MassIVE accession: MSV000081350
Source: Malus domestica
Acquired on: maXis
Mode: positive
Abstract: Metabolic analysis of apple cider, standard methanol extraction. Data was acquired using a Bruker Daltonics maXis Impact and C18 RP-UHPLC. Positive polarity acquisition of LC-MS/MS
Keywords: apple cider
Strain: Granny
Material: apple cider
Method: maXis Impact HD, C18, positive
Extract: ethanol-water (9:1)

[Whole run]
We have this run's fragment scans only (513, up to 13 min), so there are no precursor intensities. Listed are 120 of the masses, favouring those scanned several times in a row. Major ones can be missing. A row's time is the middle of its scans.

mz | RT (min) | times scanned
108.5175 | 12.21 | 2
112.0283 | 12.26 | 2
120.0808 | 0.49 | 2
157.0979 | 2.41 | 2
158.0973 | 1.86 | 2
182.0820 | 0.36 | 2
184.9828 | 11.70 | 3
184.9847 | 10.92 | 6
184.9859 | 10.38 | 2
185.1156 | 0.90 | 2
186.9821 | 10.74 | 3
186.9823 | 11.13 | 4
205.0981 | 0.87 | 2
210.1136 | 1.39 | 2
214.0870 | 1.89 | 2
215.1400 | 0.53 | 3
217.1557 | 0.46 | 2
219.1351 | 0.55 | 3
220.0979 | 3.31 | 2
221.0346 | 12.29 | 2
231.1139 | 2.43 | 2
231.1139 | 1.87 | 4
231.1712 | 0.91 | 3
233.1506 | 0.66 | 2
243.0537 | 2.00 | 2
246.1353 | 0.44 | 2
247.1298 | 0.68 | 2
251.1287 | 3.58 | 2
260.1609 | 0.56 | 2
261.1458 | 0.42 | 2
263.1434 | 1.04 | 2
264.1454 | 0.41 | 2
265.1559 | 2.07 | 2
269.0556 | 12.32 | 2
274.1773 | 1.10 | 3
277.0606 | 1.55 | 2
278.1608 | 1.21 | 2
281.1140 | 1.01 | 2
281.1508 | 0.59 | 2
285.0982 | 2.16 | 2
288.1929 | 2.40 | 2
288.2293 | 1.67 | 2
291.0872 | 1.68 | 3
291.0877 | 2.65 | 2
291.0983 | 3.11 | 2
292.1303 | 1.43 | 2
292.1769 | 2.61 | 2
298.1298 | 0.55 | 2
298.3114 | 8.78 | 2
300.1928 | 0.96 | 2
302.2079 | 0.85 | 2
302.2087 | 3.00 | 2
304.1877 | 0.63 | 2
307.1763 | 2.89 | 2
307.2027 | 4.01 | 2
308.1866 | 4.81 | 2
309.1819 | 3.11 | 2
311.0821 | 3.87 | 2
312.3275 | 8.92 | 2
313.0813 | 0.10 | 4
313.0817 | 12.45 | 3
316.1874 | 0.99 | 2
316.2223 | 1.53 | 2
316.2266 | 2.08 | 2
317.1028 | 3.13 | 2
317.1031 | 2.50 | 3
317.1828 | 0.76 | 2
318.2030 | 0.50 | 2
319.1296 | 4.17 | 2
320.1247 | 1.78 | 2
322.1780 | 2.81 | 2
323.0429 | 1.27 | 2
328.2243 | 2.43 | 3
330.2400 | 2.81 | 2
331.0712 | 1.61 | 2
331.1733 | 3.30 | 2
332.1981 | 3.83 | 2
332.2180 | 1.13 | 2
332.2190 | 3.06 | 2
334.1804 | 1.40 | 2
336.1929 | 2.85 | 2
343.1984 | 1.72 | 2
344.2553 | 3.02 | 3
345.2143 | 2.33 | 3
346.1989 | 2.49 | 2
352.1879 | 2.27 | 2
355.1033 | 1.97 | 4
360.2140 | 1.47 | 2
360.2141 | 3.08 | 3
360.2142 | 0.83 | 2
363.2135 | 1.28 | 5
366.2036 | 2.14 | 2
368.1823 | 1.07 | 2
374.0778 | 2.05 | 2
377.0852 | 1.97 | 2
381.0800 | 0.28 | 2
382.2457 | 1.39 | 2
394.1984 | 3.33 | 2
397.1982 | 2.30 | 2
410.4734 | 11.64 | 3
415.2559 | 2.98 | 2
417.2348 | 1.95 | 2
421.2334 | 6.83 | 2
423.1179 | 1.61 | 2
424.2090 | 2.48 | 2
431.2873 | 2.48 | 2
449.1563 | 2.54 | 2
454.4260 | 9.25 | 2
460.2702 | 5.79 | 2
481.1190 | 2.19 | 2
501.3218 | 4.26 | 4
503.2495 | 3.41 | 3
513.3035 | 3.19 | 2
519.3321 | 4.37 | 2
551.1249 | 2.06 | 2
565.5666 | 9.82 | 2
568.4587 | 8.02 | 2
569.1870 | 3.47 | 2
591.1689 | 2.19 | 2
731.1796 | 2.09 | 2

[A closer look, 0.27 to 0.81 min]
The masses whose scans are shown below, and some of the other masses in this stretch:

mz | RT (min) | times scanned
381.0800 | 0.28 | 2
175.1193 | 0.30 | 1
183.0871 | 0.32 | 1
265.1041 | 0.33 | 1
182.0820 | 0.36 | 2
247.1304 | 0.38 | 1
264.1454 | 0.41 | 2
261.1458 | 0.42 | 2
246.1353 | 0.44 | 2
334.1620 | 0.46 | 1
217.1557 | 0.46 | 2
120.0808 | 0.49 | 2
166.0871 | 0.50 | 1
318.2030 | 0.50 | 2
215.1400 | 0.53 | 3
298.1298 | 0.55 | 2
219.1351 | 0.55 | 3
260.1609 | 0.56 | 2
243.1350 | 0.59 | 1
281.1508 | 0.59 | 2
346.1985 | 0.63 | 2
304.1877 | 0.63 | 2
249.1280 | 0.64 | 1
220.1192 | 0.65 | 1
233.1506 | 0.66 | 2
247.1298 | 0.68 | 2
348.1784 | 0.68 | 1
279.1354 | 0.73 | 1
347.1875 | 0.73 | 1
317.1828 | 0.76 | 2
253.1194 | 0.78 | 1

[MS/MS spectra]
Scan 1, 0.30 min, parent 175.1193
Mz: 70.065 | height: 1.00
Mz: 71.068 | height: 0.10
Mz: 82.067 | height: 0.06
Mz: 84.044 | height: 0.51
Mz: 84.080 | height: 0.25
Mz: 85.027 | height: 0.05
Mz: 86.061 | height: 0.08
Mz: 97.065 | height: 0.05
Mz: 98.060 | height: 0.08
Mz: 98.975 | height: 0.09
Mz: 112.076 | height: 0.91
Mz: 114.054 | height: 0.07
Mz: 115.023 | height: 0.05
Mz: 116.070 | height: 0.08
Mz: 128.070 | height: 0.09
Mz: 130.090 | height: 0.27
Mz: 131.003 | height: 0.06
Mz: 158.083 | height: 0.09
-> [M+H]+ of C6H14N4O2, probably Arginine, NC(N)=NCCCC(N)C(=O)O. Class: Carboxylic acids and derivatives.
Peak assignments:
  70.065 C4H8N+
  84.044 C4H6NO+
  84.080 C5H10N+
  98.060 C5H8NO+
Chance of each structure for C6H14N4O2 [M+H]+:
  Arginine, NC(N)=NCCCC(N)C(=O)O, p=72%
  not listed, p=28%

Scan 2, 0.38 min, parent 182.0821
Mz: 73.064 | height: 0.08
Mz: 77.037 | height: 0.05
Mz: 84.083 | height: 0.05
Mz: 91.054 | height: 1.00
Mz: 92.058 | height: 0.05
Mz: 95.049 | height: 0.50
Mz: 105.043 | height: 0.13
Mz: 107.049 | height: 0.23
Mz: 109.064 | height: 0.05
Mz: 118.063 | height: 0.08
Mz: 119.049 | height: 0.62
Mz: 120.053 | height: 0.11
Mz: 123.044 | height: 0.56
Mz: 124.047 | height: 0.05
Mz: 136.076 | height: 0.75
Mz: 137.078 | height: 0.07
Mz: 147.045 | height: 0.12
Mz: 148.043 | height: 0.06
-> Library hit: Tyrosine; C9H11NO3; [M+H]+; NC(Cc1ccc(O)cc1)C(=O)O. Class: Organic acids and derivatives / Carboxylic acids and derivatives.
Peak assignments:
  91.054 C7H7+ benzyl/tropylium
  95.049 C6H7O+ (piece *c1ccc(O)cc1)
  107.049 C7H7O+ hydroxybenzyl
  109.064 C7H9O+ (piece *Cc1ccc(O)cc1)
  119.049 C8H7O+
  123.044 C7H7O2+
  136.076 C8H10NO+ tyrosine immonium

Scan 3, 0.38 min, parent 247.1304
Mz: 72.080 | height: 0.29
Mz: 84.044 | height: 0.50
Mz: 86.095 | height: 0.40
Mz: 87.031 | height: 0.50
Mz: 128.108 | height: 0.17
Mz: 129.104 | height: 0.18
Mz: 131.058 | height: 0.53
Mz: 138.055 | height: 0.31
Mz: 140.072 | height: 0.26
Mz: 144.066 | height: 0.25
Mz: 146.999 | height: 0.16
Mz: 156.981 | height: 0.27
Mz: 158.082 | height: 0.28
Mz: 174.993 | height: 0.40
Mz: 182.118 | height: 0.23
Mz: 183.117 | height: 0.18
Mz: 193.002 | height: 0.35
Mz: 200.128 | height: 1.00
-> By mass alone: 128.108 C7H14NO+, 84.044 C4H6NO+, 72.080 C4H10N+. Possible markers: 84.044 (glutamate or glutamine fragment). No formula scored well. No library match.

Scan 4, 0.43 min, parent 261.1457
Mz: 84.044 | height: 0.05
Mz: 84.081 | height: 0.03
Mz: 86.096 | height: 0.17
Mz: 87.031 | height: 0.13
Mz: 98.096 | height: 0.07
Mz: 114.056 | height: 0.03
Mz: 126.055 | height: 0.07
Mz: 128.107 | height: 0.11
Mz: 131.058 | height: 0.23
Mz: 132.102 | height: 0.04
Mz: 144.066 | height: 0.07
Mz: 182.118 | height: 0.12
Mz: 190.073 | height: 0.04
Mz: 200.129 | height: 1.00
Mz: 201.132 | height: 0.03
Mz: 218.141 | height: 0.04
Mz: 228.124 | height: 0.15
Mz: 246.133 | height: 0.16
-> Tentative composition C11H21N2O5+.
Peak assignments:
  84.044 C4H6NO+
  86.096 C5H12N+
  98.096 C6H12N+
  126.055 C6H8NO2+
  128.107 C7H14NO+
  144.066 C6H10NO3+
  182.118 C10H16NO2+
  200.129 C10H18NO3+

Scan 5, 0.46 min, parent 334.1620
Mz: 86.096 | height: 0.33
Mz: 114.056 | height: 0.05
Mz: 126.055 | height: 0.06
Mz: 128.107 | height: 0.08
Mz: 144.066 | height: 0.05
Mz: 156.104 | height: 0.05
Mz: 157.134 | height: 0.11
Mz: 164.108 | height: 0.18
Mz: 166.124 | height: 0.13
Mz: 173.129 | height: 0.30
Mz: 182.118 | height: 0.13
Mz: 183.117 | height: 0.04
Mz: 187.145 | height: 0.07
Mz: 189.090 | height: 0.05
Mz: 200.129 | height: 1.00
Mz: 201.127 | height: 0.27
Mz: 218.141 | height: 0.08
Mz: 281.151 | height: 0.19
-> By mass alone: 173.129 C8H17N2O2+, 157.134 C8H17N2O+, 144.066 C6H10NO3+, 128.107 C7H14NO+, 126.055 C6H8NO2+, 86.096 C5H12N+. Possible markers: 86.096 (leucine or isoleucine immonium). Candidate ion formulas, none certain: C13H24N3O7+, score 0.16. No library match.

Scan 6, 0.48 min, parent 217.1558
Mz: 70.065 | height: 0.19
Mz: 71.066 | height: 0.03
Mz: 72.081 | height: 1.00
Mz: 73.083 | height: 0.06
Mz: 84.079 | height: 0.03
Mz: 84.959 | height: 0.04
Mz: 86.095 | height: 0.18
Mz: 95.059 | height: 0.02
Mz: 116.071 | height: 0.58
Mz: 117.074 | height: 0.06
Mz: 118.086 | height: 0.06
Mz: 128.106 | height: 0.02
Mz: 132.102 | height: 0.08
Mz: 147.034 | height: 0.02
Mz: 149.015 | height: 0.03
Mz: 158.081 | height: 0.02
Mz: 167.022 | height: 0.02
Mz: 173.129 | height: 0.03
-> C10H21N2O3+; most likely C10H20N2O3 as [M+H]+. No structure assigned. Class: Carboxylic acids and derivatives.
Peak assignments:
  70.065 C4H8N+
  72.081 C4H10N+
  116.071 C5H10NO2+
  118.086 C5H12NO2+
  132.102 C6H14NO2+
Chance of each structure for C10H20N2O3 [M+H]+:
  Valylvaline, CC(C)C(N)C(=O)NC(C(=O)O)C(C)C, p=16%
  not listed, p=84%

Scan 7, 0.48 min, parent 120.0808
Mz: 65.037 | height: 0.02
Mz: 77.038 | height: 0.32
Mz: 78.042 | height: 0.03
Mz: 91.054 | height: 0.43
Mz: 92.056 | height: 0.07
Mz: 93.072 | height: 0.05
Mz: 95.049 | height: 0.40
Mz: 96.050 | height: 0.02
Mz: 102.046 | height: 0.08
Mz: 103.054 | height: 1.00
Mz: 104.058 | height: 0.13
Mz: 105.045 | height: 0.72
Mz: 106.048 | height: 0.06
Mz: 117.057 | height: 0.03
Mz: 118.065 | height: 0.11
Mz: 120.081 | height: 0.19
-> The ion is C8H10N+. Possibly formed in the source.
Peak assignments:
  77.038 C6H5+
  91.054 C7H7+
  103.054 C8H7+
  120.081 C8H10N+ (precursor)

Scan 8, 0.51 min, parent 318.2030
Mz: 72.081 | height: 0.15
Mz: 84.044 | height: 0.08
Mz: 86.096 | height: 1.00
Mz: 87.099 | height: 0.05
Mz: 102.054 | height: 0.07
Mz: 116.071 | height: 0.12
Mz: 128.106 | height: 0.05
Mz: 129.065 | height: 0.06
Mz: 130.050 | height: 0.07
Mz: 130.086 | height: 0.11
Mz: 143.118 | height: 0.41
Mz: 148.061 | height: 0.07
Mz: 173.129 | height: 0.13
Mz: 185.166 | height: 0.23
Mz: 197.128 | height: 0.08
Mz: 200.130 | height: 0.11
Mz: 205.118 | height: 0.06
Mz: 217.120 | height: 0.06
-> C14H28N3O5+; most likely C14H27N3O5 as [M+H]+. No structure assigned. A better scan would help confirm this.
Peak assignments:
  72.081 C4H10N+
  84.044 C4H6NO+
  86.096 C5H12N+
  102.054 C4H8NO2+
  116.071 C5H10NO2+
  128.106 C7H14NO+
  129.065 C5H9N2O2+
  130.050 C5H8NO3+
  130.086 C6H12NO2+
  143.118 C7H15N2O+
  148.061 C5H10NO4+
  173.129 C8H17N2O2+
  185.166 C10H21N2O+
  197.128 C10H17N2O2+
  200.130 C13H16N2+•
  205.118 C8H17N2O4+
Chance of each structure for C14H27N3O5 [M+H]+:
  Leu-Val-Ser, CC(C)CC(N)C(=O)NC(C(=O)NC(CO)C(=O)O)C(C)C, p=16%
  Leu-Ser-Val, CC(C)CC(N)C(=O)NC(CO)C(=O)NC(C(=O)O)C(C)C, p=7%
  Ser-Leu-Val, CC(C)CC(NC(=O)C(N)CO)C(=O)NC(C(=O)O)C(C)C, p=4%
  Val-Leu-Ser, CC(C)CC(NC(=O)C(N)C(C)C)C(=O)NC(CO)C(=O)O, p=4%
  Ile-Val-Ser, CCC(C)C(N)C(=O)NC(C(=O)NC(CO)C(=O)O)C(C)C, p=4%
  not listed, p=65%

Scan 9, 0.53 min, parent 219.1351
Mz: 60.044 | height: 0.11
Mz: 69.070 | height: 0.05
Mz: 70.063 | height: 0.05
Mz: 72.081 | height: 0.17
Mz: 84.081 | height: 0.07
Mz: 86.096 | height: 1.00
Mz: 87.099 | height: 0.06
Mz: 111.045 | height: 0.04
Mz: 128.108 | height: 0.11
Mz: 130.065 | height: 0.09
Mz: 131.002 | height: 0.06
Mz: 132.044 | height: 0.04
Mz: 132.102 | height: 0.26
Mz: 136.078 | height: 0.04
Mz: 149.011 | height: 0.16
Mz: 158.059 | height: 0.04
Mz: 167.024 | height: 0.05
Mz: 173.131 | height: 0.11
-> C9H19N2O4+; most likely C9H18N2O4 as [M+H]+. No structure assigned. Class: Carboxylic acids and derivatives.
Peak assignments:
  60.044 C2H6NO+
  69.070 C5H9+
  72.081 C4H10N+
  84.081 C5H10N+
  86.096 C5H12N+
  128.108 C7H14NO+
  130.065 C9H8N+
  132.102 C6H14NO2+

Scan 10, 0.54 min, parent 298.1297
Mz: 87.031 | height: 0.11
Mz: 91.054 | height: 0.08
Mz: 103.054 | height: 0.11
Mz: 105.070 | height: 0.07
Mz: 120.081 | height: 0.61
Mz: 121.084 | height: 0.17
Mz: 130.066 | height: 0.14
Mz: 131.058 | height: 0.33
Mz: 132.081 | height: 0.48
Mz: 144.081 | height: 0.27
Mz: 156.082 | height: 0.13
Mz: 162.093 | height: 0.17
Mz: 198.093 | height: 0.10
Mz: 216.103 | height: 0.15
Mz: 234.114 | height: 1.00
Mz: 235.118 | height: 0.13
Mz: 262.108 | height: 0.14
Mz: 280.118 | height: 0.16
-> C14H20NO6+; most likely C14H19NO6 as [M+H]+. No structure assigned. Class: Carboxylic acids and derivatives.
Peak assignments:
  91.054 C7H7+
  103.054 C8H7+
  105.070 C8H9+
  120.081 C8H10N+
  130.066 C9H8N+
  132.081 C9H10N+
  144.081 C10H10N+
  156.082 C11H10N+
  262.108 C14H16NO4+
  280.118 C14H18NO5+
Chance of each structure for C14H19NO6 [M+H]+:
  O=C(O)C(Cc1ccccc1)NCC1(O)OCC(O)C1O, p=28%
  O=CC(NC(Cc1ccccc1)C(=O)O)C(O)C(O)CO (in silico), p=5%
  O=C(O)C(Cc1ccccc1)N=CC(O)C(O)C(O)CO (in silico), p=3%
  not listed, p=64%

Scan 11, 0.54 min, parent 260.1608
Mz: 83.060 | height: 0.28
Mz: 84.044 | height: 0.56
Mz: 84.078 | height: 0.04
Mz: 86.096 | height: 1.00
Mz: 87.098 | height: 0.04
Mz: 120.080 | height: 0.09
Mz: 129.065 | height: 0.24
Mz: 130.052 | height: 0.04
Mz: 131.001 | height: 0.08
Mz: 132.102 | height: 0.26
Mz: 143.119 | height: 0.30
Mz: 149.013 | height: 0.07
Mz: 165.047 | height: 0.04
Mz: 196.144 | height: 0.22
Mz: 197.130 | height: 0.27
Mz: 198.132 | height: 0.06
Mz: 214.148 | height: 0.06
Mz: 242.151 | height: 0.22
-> C11H22N3O4+; most likely C11H21N3O4 as [M+H]+. No structure assigned. Class: Carboxylic acids and derivatives.
Peak assignments:
  83.060 C4H7N2+
  84.044 C4H6NO+
  86.096 C5H12N+
  120.080 C8H10N+
  129.065 C5H9N2O2+
  132.102 C6H14NO2+
  143.119 C7H15N2O+
  196.144 C10H18N3O+
  242.151 C11H20N3O3+
Chance of each structure for C11H21N3O4 [M+H]+:
  Gln-Ile, CCC(C)C(NC(=O)C(N)CCC(N)=O)C(=O)O, p=13%
  Gln-Leu, CC(C)CC(NC(=O)C(N)CCC(N)=O)C(=O)O, p=4%
  not listed, p=83%

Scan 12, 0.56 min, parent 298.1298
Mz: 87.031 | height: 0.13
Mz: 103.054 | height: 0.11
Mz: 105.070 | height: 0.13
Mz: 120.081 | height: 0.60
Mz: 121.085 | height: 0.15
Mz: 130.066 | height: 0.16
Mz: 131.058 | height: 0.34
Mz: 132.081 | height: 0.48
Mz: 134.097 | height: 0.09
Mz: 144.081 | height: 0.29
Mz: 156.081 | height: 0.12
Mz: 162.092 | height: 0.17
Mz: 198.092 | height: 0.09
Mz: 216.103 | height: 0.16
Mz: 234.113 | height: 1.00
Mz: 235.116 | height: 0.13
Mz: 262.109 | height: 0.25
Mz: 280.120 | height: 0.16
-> C14H20NO6+; most likely C14H19NO6 as [M+H]+. No structure assigned. Class: Carboxylic acids and derivatives.
Peak assignments:
  103.054 C8H7+
  105.070 C8H9+
  120.081 C8H10N+
  130.066 C9H8N+
  132.081 C9H10N+
  134.097 C9H12N+
  144.081 C10H10N+
  156.081 C11H10N+
  198.092 C13H12NO+
  216.103 C13H14NO2+
  234.113 C13H16NO3+
Chance of each structure for C14H19NO6 [M+H]+:
  O=C(O)C(Cc1ccccc1)NCC1(O)OCC(O)C1O, p=28%
  O=CC(NC(Cc1ccccc1)C(=O)O)C(O)C(O)CO (in silico), p=5%
  O=C(O)C(Cc1ccccc1)N=CC(O)C(O)C(O)CO (in silico), p=3%
  not listed, p=64%

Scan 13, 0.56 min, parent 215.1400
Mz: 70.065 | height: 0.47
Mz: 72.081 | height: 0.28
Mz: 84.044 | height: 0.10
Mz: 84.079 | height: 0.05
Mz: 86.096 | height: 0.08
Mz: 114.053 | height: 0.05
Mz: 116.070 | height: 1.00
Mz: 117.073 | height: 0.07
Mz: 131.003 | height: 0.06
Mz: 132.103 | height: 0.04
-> Neutral formula C10H18N2O3 ([M+H]+); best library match Valylproline, SMILES OC(=O)C1CCCN1C(=O)C(N)C(C)C. Compound class: Carboxylic acids and derivatives.
Peak assignments:
  70.065 C4H8N+ pyrrolinium (proline/pyrrolidine immonium)
  72.081 C4H10N+ valine immonium
  84.044 C4H6NO+
  86.096 C5H12N+
  116.070 C5H10NO2+ (piece *N1CCCC1C(=O)O)

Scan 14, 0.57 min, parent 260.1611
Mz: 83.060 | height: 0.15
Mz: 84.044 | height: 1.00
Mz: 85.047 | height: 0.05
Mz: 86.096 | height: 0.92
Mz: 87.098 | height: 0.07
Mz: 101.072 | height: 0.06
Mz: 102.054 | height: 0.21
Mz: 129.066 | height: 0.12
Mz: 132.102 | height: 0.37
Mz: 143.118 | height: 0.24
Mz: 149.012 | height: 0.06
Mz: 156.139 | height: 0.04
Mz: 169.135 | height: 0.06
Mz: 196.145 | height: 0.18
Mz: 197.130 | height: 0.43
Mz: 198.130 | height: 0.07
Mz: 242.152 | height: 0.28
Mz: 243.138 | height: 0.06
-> [M+H]+ of C11H21N3O4; a weak lead is Gln-Leu, CC(C)CC(NC(=O)C(N)CCC(N)=O)C(=O)O or something close to it. Class: Carboxylic acids and derivatives.
Peak assignments:
  83.060 C4H7N2+
  84.044 C4H6NO+
  86.096 C5H12N+
  129.066 C5H9N2O2+
  132.102 C6H14NO2+
  143.118 C7H15N2O+
  156.139 C9H18NO+
  196.145 C10H18N3O+

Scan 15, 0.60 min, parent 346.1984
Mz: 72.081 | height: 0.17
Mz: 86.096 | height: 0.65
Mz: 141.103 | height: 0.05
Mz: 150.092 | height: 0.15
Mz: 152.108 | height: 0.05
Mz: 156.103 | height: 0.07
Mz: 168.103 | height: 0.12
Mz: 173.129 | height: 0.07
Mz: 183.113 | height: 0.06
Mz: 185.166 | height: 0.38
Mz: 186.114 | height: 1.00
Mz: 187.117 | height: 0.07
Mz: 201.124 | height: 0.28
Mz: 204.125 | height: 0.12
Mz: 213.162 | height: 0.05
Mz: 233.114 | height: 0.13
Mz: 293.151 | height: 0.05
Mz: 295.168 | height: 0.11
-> C15H28N3O6+; most likely C15H27N3O6 as [M+H]+. No structure assigned.
Peak assignments:
  72.081 C4H10N+
  86.096 C5H12N+
  141.103 C7H13N2O+
  150.092 C9H12NO+
  168.103 C9H14NO2+
  173.129 C8H17N2O2+
  183.113 C9H15N2O2+
  185.166 C10H21N2O+
  201.124 C9H17N2O3+
  204.125 C12H16N2O+•
  233.114 C9H17N2O5+
  293.151 C15H21N2O4+

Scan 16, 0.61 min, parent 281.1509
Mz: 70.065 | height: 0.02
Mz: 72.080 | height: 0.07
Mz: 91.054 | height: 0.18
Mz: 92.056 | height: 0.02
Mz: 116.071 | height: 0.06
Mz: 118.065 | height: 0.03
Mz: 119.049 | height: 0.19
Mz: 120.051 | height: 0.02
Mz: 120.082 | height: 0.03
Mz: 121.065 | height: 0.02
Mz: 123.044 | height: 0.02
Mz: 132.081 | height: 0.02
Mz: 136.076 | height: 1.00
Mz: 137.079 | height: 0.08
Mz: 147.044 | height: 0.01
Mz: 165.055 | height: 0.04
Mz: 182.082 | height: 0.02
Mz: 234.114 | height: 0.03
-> C14H21N2O4+; most likely C14H20N2O4 as [M+H]+. No structure assigned. Class: Carboxylic acids and derivatives.
Peak assignments:
  72.080 C4H10N+
  91.054 C7H7+
  116.071 C5H10NO2+
  119.049 C8H7O+
  136.076 C8H10NO+
  165.055 C9H9O3+
Chance of each structure for C14H20N2O4 [M+H]+:
  CCCC(N)C(=O)NC(Cc1ccc(O)cc1)C(=O)O, p=11%
  Tyrosyl-Valine, CC(C)C(NC(=O)C(N)Cc1ccc(O)cc1)C(=O)O, p=5%
  CCC(CN)C(=O)NC(Cc1ccc(O)cc1)C(=O)O, p=3%
  not listed, p=81%

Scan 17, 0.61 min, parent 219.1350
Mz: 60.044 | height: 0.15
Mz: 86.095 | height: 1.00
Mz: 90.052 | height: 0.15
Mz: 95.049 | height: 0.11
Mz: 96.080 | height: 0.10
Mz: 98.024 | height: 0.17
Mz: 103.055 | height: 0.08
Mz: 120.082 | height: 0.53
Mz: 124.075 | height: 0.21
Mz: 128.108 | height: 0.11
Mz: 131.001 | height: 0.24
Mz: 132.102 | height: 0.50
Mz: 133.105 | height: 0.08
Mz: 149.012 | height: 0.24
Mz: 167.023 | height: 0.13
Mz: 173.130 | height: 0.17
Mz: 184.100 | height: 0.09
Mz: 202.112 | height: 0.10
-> C9H19N2O4+; most likely C9H18N2O4 as [M+H]+. No structure assigned. Class: Carboxylic acids and derivatives. A better scan would help confirm this.
Peak assignments:
  60.044 C2H6NO+
  86.095 C5H12N+
  95.049 C6H7O+
  96.080 C6H10N+
  98.024 C4H4NO2+
  120.082 C8H10N+
  124.075 C7H10NO+
  132.102 C6H14NO2+

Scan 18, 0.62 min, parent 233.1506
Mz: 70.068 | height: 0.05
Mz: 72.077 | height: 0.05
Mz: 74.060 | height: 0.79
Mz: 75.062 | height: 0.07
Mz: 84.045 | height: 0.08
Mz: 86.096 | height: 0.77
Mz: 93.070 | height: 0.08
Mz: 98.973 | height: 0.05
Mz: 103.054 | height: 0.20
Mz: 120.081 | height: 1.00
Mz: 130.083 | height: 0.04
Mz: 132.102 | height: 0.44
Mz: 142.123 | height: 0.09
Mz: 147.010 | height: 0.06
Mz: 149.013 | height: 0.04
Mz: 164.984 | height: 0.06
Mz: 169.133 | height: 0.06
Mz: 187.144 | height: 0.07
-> [M+H]+ of C10H20N2O4; a weak lead is Threonylleucine, CC(C)CC(NC(=O)C(N)C(C)O)C(=O)O or something close to it. Class: Carboxylic acids and derivatives.
Peak assignments:
  74.060 C3H8NO+
  84.045 C4H6NO+
  86.096 C5H12N+
  93.070 C7H9+
  103.054 C8H7+
  120.081 C8H10N+
  132.102 C6H14NO2+
  142.123 C8H16NO+
  169.133 C9H17N2O+
  187.144 C9H19N2O2+
Chance of each structure for C10H20N2O4 [M+H]+:
  Threonylleucine, CC(C)CC(NC(=O)C(N)C(C)O)C(=O)O, p=48%
  Thr-Ile, CCC(C)C(NC(=O)C(N)C(C)O)C(=O)O, p=7%
  not listed, p=45%

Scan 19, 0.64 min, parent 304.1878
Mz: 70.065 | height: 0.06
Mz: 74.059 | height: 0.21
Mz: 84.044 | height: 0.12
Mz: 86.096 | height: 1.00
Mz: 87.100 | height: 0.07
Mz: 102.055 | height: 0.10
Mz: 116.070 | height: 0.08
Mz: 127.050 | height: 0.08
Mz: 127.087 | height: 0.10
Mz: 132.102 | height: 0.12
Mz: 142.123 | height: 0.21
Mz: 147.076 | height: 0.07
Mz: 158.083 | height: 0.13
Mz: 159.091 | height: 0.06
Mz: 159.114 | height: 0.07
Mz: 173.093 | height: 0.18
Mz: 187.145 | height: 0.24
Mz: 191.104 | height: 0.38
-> C13H26N3O5+; most likely C13H25N3O5 as [M+H]+. No structure assigned. Class: Polypeptides.
Peak assignments:
  70.065 C4H8N+
  74.059 C3H8NO+
  84.044 C4H6NO+
  86.096 C5H12N+
  102.055 C4H8NO2+
  116.070 C5H10NO2+
  127.050 C5H7N2O2+
  127.087 C6H11N2O+
  132.102 C6H14NO2+
  142.123 C8H16NO+
  147.076 C5H11N2O3+
  159.091 C10H11N2+
  159.114 C7H15N2O2+
  173.093 C7H13N2O3+
  187.145 C9H19N2O2+
  191.104 C7H15N2O4+

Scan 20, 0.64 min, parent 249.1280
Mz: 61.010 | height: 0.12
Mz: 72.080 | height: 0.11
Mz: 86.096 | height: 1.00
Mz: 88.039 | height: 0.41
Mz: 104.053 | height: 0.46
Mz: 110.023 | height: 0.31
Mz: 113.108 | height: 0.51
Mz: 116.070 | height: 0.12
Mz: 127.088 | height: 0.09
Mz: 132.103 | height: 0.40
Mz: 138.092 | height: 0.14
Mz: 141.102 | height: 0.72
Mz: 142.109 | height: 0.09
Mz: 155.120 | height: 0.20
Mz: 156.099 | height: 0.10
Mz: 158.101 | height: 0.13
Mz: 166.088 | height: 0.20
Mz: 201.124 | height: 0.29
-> Tentative composition C10H21N2O3S+. Class: Carboxylic acids and derivatives.
Peak assignments:
  61.010 C2H5S+
  86.096 C5H12N+
  88.039 C3H6NO2+
  104.053 C4H10NS+
  110.023 C5H4NO2+
  113.108 C6H13N2+
  116.070 C5H10NO2+
  132.103 C6H14NO2+
  138.092 C8H12NO+
  141.102 C7H13N2O+
  158.101 C8H16NS+
  201.124 C9H17N2O3+

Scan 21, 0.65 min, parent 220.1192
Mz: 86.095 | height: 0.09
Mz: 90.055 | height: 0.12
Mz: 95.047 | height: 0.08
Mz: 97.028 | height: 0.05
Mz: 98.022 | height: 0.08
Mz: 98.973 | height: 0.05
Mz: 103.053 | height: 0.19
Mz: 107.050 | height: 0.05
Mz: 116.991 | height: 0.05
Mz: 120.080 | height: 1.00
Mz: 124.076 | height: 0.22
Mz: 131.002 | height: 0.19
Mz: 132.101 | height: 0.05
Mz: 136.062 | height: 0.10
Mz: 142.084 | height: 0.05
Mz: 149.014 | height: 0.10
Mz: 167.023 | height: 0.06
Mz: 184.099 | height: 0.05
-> Tentatively pantothenic acid, CC(C)(CO)C(O)C(=O)NCCC(=O)O (C9H17NO5, [M+H]+). A better scan would help confirm this.
Peak assignments:
  90.055 C3H8NO2+
  97.028 C5H5O2+
  103.053 C8H7+
  120.080 C8H10N+
  124.076 C7H10NO+
  132.101 C6H14NO2+
Chance of each structure for C9H17NO5 [M+H]+:
  pantothenic acid, CC(C)(CO)C(O)C(=O)NCCC(=O)O, p=61%
  3-[(3,5-dihydroxy-3-methylpentanoyl)amino]propanoic acid, CC(O)(CCO)CC(=O)NCCC(=O)O, p=8%
  3-[(2,4-dihydroxy-4-methylpentanoyl)amino]propanoic acid, CC(C)(O)CC(O)C(=O)NCCC(=O)O, p=4%
  3-[(2,5-dihydroxy-4-methylpentanoyl)amino]propanoic acid, CC(CO)CC(O)C(=O)NCCC(=O)O, p=4%
  not listed, p=23%

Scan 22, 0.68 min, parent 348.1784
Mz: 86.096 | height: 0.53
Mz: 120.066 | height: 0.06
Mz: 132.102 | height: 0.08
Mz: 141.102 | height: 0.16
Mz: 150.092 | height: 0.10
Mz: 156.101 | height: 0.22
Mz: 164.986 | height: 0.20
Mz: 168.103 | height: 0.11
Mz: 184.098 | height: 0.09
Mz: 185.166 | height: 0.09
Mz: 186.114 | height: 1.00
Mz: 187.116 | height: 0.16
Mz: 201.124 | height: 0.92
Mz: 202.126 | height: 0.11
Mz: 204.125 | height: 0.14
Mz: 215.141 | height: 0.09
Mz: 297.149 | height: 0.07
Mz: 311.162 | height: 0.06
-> C14H26N3O7+; most likely C14H25N3O7 as [M+H]+. No structure assigned. Class: Polypeptides.
Peak assignments:
  86.096 C5H12N+
  120.066 C4H10NO3+
  132.102 C6H14NO2+
  141.102 C7H13N2O+
  150.092 C9H12NO+
  156.101 C8H14NO2+
  184.098 C9H14NO3+
  185.166 C10H21N2O+
  186.114 C9H16NO3+
  201.124 C9H17N2O3+
  204.125 C12H16N2O+•

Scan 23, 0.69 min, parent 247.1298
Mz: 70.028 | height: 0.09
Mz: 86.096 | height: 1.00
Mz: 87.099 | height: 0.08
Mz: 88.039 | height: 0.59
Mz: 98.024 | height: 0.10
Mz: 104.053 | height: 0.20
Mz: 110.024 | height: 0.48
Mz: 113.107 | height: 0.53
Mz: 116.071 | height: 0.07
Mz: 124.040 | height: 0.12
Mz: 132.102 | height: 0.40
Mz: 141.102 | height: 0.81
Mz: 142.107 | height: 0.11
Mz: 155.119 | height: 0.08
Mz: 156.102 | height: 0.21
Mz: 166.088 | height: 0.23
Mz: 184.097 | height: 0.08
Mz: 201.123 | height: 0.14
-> [M+H]+ of C10H18N2O5. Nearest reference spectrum aspartylleucine, CC(C)CC(NC(=O)C(N)CC(=O)O)C(=O)O; the fit is partial, so an isomer is as likely. Class: Organic acids and derivatives > Carboxylic acids and derivatives.
Peak assignments:
  86.096 C5H12N+
  88.039 C3H6NO2+
  98.024 C4H4NO2+
  110.024 C5H4NO2+
  113.107 C6H13N2+
  116.071 C5H10NO2+
  124.040 C6H6NO2+
  132.102 C6H14NO2+
  141.102 C7H13N2O+
  155.119 C8H15N2O+
  156.102 C8H14NO2+
  184.097 C9H14NO3+
  201.123 C9H17N2O3+

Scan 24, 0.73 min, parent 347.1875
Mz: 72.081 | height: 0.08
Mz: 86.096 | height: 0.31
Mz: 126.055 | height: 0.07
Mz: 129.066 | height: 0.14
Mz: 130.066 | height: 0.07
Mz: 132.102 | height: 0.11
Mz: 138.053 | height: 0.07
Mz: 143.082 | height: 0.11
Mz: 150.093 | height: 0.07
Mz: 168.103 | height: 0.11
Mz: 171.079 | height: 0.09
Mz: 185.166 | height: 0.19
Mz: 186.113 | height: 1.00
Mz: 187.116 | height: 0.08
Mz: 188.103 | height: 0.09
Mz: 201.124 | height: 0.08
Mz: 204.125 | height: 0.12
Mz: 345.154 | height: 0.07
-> By mass alone: 132.102 C6H14NO2+, 129.066 C5H9N2O2+, 126.055 C6H8NO2+, 86.096 C5H12N+, 72.081 C4H10N+. Possible markers: 86.096 (leucine or isoleucine immonium). No formula scored well. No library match.

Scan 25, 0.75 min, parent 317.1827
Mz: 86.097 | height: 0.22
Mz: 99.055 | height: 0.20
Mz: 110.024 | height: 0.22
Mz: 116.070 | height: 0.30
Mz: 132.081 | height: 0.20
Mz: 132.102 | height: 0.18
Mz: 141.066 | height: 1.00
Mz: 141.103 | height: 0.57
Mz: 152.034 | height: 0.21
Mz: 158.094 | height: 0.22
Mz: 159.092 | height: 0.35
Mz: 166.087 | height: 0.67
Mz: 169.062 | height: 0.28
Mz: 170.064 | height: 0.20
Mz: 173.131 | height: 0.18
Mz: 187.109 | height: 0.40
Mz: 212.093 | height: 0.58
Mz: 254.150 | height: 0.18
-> C13H25N4O5+; most likely C13H24N4O5 as [M+H]+. No structure assigned.
Peak assignments:
  86.097 C5H12N+
  99.055 C4H7N2O+
  110.024 C5H4NO2+
  116.070 C5H10NO2+
  132.081 C9H10N+
  132.102 C6H14NO2+
  141.066 C6H9N2O2+
  141.103 C7H13N2O+
  152.034 C7H6NO3+
  159.092 C10H11N2+
  166.087 C9H12NO2+
  169.062 C7H9N2O3+
  212.093 C10H14NO4+
  254.150 C12H20N3O3+
Chance of each structure for C13H24N4O5 [M+H]+:
  Ala-Asn-Ile, CCC(C)C(NC(=O)C(CC(N)=O)NC(=O)C(C)N)C(=O)O, p=10%
  Ala-Asn-Leu, CC(C)CC(NC(=O)C(CC(N)=O)NC(=O)C(C)N)C(=O)O, p=4%
  not listed, p=86%

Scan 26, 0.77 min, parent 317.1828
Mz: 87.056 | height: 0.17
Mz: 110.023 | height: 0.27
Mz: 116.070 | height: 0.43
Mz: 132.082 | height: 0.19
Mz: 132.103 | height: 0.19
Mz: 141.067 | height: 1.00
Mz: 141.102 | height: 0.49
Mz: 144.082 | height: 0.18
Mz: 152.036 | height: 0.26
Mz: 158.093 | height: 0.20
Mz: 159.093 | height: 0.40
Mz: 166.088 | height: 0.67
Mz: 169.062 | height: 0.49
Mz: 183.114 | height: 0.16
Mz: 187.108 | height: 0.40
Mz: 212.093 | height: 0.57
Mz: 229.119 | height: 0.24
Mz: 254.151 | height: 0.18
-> C13H25N4O5+; most likely C13H24N4O5 as [M+H]+. No structure assigned.
Peak assignments:
  87.056 C3H7N2O+
  110.023 C5H4NO2+
  132.082 C9H10N+
  132.103 C6H14NO2+
  141.067 C6H9N2O2+
  141.102 C7H13N2O+
  144.082 C10H10N+
  158.093 C6H12N3O2+
  169.062 C7H9N2O3+
  183.114 C9H15N2O2+
  187.108 C8H15N2O3+
  212.093 C10H14NO4+
  229.119 C10H17N2O4+
  254.151 C12H20N3O3+
Chance of each structure for C13H24N4O5 [M+H]+:
  Ala-Asn-Ile, CCC(C)C(NC(=O)C(CC(N)=O)NC(=O)C(C)N)C(=O)O, p=10%
  Ala-Asn-Leu, CC(C)CC(NC(=O)C(CC(N)=O)NC(=O)C(C)N)C(=O)O, p=4%
  not listed, p=86%

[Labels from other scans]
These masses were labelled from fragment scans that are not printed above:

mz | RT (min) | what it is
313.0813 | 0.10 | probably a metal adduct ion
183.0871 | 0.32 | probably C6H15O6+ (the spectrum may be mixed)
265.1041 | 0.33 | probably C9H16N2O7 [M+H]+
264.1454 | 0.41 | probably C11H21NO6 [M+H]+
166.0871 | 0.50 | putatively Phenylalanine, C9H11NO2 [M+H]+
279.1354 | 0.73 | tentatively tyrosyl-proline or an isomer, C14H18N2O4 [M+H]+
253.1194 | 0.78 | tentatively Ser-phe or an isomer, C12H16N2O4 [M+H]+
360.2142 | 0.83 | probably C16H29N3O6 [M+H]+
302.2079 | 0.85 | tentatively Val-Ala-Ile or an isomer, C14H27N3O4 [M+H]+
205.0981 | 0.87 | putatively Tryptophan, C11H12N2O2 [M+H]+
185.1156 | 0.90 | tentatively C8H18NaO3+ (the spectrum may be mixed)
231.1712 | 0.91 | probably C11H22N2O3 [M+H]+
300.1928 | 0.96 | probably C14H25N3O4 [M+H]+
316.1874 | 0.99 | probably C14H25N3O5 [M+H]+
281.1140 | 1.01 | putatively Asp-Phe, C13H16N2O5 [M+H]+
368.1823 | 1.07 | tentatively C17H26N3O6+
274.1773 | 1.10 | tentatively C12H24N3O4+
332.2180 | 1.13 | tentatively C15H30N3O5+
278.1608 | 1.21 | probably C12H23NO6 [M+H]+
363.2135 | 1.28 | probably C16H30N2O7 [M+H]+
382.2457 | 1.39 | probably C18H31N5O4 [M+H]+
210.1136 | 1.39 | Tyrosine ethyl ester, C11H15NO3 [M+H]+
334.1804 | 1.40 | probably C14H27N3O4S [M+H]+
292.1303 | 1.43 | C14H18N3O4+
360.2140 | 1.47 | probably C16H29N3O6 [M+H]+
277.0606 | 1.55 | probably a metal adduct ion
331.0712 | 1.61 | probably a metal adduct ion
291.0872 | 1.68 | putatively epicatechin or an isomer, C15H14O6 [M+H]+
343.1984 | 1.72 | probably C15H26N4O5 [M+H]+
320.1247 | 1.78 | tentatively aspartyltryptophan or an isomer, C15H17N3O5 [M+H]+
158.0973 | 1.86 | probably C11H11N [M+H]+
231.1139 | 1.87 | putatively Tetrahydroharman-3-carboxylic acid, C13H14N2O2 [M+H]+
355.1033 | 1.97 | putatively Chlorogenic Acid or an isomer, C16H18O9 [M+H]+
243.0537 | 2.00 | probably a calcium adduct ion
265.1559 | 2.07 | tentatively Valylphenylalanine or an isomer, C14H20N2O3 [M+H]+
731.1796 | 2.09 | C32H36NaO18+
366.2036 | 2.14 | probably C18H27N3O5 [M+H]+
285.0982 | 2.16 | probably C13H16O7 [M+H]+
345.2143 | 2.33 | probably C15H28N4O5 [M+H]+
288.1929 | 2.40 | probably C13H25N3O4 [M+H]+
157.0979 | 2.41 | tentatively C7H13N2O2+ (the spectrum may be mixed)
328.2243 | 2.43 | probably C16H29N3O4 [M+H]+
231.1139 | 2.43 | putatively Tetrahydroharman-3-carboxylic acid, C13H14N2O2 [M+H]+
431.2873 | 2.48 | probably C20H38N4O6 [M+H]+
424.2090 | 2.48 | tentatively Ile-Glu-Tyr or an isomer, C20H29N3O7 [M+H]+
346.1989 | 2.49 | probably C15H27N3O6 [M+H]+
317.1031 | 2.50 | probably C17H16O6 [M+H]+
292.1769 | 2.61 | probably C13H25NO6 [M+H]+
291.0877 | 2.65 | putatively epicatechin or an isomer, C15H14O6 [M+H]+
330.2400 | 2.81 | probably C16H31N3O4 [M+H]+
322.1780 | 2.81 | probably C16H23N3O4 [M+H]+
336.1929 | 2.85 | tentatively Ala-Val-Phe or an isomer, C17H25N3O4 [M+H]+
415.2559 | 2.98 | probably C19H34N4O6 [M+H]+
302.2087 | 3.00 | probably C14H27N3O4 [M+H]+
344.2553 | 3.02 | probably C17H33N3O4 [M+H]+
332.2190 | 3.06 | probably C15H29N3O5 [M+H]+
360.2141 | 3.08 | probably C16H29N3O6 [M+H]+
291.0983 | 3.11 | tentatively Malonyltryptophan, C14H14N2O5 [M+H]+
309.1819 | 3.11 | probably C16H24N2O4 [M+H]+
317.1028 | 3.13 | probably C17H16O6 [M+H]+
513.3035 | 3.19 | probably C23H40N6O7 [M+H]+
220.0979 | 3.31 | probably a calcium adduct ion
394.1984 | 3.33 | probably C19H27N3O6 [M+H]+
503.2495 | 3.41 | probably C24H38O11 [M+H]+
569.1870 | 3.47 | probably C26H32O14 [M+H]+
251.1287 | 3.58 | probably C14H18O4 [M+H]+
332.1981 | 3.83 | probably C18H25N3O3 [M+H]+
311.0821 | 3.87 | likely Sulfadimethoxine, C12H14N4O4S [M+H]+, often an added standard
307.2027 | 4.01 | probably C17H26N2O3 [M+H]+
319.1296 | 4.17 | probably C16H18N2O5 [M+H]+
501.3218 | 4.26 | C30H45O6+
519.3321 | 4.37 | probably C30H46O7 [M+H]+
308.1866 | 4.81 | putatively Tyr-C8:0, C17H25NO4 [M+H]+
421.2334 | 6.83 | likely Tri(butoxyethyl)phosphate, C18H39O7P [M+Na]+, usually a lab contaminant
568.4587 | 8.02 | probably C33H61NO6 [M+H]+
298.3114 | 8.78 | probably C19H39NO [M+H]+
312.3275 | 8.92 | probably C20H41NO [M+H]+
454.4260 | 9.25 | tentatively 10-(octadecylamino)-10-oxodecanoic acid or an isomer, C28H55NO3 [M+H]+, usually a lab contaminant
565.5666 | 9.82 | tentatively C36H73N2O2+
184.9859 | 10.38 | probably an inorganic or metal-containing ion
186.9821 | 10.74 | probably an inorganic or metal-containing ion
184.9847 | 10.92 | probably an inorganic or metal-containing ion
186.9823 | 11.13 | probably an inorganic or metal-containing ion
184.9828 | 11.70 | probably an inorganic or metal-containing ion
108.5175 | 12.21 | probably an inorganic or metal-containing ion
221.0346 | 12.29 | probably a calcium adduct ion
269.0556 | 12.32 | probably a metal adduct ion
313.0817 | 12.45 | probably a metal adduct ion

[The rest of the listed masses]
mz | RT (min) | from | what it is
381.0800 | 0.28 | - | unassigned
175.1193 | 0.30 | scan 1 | likely Arginine, C6H14N4O2 [M+H]+
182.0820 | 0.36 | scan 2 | putatively Tyrosine, C9H11NO3 [M+H]+
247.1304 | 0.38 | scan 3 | unassigned
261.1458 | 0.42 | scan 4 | tentatively C11H21N2O5+
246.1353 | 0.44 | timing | probably [M+H-H2O]+ of the molecule that gives 264.1454 (C11H21NO6)
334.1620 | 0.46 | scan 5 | unassigned
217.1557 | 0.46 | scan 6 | probably C10H20N2O3 [M+H]+
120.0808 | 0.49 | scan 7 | C8H10N+
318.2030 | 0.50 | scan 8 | probably C14H27N3O5 [M+H]+
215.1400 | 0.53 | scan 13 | putatively Valylproline, C10H18N2O3 [M+H]+
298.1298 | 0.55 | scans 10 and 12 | probably C14H19NO6 [M+H]+
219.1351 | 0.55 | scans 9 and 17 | probably C9H18N2O4 [M+H]+
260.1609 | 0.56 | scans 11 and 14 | tentatively Gln-Leu or an isomer, C11H21N3O4 [M+H]+
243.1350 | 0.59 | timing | probably [M+H-NH3]+ of the molecule that gives 260.1609 (tentatively Gln-Leu or an isomer)
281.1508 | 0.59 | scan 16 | probably C14H20N2O4 [M+H]+
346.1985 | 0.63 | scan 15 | probably C15H27N3O6 [M+H]+
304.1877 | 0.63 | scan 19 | probably C13H25N3O5 [M+H]+
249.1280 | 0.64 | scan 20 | tentatively C10H21N2O3S+
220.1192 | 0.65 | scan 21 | tentatively pantothenic acid, C9H17NO5 [M+H]+
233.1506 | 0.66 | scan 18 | tentatively Threonylleucine or an isomer, C10H20N2O4 [M+H]+
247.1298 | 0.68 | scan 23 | tentatively aspartylleucine or an isomer, C10H18N2O5 [M+H]+
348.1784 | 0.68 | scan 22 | probably C14H25N3O7 [M+H]+
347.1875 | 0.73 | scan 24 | unassigned
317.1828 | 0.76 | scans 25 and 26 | probably C13H24N4O5 [M+H]+
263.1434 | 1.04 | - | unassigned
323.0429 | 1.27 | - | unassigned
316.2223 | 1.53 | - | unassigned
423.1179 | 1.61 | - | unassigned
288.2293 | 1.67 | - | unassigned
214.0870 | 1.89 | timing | probably [M+H-NH3]+ of the molecule that gives 231.1139 (putatively Tetrahydroharman-3-carboxylic acid)
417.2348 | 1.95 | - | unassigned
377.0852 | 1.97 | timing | probably [M+Na]+ of the molecule that gives 355.1033 (putatively Chlorogenic Acid or an isomer)
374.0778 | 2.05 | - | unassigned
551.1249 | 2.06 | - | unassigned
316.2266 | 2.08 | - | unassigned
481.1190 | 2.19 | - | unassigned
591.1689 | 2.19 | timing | probably [2M+Na]+ of the molecule that gives 285.0982 (C13H16O7)
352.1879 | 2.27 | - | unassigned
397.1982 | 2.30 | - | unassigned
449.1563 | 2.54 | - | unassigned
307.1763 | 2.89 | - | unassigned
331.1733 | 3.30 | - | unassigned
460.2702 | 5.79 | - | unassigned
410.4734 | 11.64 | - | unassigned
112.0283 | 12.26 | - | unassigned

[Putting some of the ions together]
- At 0.41 min, 2 masses probably come from one molecule, C11H21NO6: 264.1454 [M+H]+ and 246.1353 [M+H-H2O]+.
- At 0.56 min, 2 masses probably come from one molecule, tentatively Gln-Leu or an isomer (C11H21N3O4): 260.1609 [M+H]+ and 243.1350 [M+H-NH3]+.
- At 1.87 min, 2 masses probably come from one molecule, putatively Tetrahydroharman-3-carboxylic acid (C13H14N2O2): 231.1139 [M+H]+ and 214.0870 [M+H-NH3]+.
- At 1.97 min, 2 masses probably come from one molecule, putatively Chlorogenic Acid or an isomer (C16H18O9): 355.1033 [M+H]+ and 377.0852 [M+Na]+.
- At 2.16 min, 2 masses probably come from one molecule, C13H16O7: 285.0982 [M+H]+ and 591.1689 [2M+Na]+.